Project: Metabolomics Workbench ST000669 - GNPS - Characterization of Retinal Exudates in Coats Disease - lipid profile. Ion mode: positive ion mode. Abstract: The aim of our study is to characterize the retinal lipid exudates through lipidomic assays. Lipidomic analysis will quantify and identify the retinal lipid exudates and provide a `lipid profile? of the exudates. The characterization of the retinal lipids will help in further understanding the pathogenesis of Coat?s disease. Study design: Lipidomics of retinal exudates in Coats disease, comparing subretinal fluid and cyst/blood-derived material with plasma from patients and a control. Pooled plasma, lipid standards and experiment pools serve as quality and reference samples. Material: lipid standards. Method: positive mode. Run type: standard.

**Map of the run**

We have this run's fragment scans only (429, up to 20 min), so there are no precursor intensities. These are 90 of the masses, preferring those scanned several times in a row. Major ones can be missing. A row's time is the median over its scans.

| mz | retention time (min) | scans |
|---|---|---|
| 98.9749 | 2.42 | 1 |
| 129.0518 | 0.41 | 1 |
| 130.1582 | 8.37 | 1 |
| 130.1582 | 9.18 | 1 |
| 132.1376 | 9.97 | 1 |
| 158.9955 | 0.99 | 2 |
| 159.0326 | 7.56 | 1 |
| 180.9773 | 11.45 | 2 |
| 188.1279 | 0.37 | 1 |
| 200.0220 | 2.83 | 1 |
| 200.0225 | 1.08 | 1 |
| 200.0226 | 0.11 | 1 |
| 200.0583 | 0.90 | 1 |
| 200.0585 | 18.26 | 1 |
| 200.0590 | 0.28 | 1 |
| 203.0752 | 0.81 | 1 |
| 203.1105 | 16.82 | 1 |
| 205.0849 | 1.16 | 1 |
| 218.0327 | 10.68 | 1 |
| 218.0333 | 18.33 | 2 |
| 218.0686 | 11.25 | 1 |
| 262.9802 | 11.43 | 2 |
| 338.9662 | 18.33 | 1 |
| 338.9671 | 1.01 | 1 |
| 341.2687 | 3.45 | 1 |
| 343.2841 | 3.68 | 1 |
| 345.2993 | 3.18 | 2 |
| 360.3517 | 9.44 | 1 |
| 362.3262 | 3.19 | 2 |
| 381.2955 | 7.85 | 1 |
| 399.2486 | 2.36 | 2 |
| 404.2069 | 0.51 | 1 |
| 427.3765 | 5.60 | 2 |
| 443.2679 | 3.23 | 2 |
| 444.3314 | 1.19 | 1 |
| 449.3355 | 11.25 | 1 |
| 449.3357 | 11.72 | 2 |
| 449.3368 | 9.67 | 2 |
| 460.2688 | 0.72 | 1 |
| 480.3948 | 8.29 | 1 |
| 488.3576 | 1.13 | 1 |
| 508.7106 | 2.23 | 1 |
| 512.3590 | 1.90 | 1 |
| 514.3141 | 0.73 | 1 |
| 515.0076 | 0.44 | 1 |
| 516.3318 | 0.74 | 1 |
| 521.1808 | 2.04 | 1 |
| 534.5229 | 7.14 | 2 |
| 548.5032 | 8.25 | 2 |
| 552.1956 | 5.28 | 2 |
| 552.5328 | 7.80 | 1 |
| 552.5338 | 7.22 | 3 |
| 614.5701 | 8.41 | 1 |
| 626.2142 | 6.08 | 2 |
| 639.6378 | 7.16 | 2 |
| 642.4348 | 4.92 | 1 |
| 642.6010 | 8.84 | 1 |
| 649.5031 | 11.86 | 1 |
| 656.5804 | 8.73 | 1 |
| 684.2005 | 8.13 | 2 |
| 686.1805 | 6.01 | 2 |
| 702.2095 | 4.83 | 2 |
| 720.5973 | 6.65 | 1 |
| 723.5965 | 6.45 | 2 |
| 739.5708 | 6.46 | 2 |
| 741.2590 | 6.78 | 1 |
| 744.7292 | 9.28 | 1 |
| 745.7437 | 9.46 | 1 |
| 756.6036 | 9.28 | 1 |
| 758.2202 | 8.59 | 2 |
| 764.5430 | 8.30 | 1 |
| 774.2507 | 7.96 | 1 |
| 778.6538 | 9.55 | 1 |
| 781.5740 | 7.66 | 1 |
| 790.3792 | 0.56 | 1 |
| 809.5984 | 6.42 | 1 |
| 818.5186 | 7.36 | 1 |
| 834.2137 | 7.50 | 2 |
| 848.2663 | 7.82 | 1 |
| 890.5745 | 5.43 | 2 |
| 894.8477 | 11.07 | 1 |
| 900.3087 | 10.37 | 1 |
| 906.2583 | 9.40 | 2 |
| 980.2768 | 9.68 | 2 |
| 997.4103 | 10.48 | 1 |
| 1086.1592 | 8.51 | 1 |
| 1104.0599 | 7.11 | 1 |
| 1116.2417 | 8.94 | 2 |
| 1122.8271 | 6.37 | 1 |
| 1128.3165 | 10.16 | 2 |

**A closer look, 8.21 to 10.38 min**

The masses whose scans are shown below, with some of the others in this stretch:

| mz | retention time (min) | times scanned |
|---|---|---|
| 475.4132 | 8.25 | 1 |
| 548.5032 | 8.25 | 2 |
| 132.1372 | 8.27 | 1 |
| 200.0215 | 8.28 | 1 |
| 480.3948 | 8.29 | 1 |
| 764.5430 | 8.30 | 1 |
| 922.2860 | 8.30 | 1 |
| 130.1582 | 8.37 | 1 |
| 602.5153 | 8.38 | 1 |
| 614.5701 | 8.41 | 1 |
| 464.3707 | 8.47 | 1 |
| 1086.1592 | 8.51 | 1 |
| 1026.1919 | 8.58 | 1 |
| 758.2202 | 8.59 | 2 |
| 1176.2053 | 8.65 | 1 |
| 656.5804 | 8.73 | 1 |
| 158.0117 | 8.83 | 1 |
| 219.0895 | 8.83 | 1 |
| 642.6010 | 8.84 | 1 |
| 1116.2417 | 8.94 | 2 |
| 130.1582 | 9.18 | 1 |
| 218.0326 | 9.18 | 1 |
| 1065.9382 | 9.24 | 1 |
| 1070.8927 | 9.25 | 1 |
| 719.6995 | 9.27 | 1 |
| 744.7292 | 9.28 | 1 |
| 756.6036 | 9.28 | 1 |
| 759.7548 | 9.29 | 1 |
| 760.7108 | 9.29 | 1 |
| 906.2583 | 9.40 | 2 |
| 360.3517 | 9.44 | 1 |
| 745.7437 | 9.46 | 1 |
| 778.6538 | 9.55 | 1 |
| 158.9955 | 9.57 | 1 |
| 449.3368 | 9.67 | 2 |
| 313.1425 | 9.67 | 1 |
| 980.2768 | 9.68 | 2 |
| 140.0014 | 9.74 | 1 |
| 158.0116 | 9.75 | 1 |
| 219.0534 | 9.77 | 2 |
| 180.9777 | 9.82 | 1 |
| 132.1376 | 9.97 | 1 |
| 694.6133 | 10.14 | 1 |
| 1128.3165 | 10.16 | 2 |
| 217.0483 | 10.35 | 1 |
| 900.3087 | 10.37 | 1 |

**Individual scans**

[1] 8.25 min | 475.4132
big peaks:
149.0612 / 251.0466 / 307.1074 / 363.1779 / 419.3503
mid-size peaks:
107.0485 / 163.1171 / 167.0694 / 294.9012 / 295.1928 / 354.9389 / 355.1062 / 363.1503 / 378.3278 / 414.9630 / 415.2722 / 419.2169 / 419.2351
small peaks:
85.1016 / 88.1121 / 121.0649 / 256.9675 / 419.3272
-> The ion is C31H55O3+. A better scan would help confirm this.

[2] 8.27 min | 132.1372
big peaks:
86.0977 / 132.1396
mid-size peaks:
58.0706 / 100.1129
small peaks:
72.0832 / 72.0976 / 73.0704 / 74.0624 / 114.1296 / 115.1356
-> Likely formula C7H17NO ([M+H]+, ion C7H18NO+). Likely class: Organonitrogen compounds.
Peak formulas, by exact mass:
- 86.0977 = C5H12N+ (C2H6O lost)
- 100.1129 = C6H14N+ (CH4O lost)
- 132.1396 = C7H18NO+ precursor

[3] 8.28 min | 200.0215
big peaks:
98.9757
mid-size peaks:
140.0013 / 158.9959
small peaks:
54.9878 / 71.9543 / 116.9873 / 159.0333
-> Likely calcium adduct ion: CaC6H10NO4+.

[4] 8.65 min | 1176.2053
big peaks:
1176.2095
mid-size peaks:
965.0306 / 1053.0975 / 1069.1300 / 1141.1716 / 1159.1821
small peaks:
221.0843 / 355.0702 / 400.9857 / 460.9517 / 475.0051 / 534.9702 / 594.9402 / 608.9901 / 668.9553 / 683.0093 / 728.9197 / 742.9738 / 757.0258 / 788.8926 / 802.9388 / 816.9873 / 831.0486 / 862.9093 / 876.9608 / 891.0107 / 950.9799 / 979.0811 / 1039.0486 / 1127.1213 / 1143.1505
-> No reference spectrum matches. Formula: undetermined. Neutral losses: NH3 to 1159.1821, H2O + NH3 to 1141.1716.

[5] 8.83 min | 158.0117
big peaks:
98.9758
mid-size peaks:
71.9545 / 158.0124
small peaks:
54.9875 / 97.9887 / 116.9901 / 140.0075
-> Likely inorganic or metal-containing ion.

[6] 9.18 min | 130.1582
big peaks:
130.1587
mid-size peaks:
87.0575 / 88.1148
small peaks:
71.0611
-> Ion formula probably C8H20N+.

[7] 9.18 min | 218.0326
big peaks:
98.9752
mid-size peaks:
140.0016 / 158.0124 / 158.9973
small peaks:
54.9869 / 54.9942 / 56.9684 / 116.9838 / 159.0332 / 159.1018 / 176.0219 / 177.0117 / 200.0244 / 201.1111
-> Likely calcium adduct ion: CaC6H12NO5+.

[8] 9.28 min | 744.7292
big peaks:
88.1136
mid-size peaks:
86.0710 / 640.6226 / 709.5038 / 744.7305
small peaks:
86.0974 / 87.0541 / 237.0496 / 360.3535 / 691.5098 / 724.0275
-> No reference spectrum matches. Formula: undetermined. Fragments with one fitting formula: 87.0541 C3H7N2O+, 86.0974 C5H12N+.

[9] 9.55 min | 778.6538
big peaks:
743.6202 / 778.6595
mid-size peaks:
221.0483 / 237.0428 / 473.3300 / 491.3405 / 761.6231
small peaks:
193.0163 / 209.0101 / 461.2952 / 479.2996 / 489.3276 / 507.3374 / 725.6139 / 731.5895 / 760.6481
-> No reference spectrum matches. Formula: undetermined. Neutral losses: NH3 to 761.6231, H2O + NH3 to 743.6202.

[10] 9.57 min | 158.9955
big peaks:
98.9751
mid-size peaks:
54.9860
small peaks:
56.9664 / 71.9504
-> Likely inorganic or metal-containing ion.

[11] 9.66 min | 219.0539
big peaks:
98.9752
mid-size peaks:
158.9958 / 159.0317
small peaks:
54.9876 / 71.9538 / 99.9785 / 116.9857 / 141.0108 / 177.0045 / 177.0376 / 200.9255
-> Likely metal adduct ion.

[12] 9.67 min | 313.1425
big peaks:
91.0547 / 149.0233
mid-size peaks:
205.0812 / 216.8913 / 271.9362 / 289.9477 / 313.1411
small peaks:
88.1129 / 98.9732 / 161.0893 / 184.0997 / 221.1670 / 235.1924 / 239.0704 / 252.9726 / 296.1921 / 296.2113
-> Likely Benzyl butyl phthalate, CCCCOC(=O)c1ccccc1C(=O)OCc1ccccc1 or a close isomer (C19H20O4, [M+H]+). A better scan would help confirm this.
Peak formulas, by exact mass:
- 91.0547 = C7H7+
- 149.0233 = C8H5O3+
- 239.0704 = C15H11O3+ (C4H10O lost)
- 313.1411 = C19H21O4+ precursor

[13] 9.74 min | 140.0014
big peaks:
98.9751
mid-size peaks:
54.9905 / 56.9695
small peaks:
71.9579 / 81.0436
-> Likely inorganic or metal-containing ion.

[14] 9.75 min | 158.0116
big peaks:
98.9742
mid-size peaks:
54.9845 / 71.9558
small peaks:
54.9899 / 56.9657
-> Likely inorganic or metal-containing ion.

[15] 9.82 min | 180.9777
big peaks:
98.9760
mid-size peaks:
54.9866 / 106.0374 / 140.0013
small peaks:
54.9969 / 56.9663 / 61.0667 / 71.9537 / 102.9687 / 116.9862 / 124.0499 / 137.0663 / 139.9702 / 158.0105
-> Likely inorganic or metal-containing ion.

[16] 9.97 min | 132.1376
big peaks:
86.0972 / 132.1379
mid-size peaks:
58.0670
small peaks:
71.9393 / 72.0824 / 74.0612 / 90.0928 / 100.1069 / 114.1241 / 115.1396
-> Likely formula C7H17NO ([M+H]+, ion C7H18NO+).
Peak formulas, by exact mass:
- 86.0972 = C5H12N+ (C2H6O lost)
- 132.1379 = C7H18NO+ precursor

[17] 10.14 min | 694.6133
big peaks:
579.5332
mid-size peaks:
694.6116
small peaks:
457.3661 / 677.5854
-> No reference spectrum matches. Formula candidates: C46H80NO3+ 0.80. The first would be C46H76O3 as [M+NH4]+.

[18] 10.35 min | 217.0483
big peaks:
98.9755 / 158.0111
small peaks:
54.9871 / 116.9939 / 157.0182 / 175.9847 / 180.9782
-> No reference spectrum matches. Formula candidates: C7H10ClN4O2+ 0.15.

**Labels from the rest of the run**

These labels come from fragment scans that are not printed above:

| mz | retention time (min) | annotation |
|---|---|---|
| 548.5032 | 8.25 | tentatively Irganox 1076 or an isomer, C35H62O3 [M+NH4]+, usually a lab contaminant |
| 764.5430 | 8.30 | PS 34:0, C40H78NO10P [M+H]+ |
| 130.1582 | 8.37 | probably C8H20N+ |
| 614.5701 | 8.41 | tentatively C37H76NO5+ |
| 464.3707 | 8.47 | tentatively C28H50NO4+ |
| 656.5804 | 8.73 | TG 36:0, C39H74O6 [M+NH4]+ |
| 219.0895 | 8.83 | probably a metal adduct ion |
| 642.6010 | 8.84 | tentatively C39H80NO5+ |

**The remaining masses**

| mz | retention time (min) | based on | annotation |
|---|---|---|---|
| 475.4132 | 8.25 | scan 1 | probably C31H55O3+ |
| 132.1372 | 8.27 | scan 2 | probably C7H17NO [M+H]+ |
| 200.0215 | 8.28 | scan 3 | probably a calcium adduct ion |
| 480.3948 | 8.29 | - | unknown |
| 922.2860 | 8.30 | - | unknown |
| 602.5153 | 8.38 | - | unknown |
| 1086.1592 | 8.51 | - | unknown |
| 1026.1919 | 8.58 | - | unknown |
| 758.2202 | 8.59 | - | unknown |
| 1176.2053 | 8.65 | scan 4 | unknown |
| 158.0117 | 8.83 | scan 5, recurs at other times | probably an inorganic or metal-containing ion (perhaps background, or a peak's tail) |
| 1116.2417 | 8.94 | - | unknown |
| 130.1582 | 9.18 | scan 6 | tentatively C8H20N+ |
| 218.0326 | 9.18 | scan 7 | probably a calcium adduct ion |
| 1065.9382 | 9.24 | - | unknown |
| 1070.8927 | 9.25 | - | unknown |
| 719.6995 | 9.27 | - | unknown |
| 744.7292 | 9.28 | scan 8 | unknown |
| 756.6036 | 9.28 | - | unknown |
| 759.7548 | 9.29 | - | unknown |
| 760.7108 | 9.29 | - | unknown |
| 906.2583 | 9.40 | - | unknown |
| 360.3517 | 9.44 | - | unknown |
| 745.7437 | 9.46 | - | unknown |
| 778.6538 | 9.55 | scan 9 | unknown |
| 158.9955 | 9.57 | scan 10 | probably an inorganic or metal-containing ion |
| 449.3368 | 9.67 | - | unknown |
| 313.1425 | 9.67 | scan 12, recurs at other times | likely Benzyl butyl phthalate or an isomer, C19H20O4 [M+H]+, usually a lab contaminant (perhaps background, or a peak's tail) |
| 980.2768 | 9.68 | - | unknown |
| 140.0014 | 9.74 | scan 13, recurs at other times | probably an inorganic or metal-containing ion (perhaps background, or a peak's tail) |
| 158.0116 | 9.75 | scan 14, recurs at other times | probably an inorganic or metal-containing ion (perhaps background, or a peak's tail) |
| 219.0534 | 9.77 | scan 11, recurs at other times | probably a metal adduct ion (perhaps background, or a peak's tail) |
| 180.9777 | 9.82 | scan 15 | probably an inorganic or metal-containing ion |
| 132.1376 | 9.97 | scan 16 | probably C7H17NO [M+H]+ |
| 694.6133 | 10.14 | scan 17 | unknown |
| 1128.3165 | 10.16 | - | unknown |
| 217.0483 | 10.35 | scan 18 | unknown |
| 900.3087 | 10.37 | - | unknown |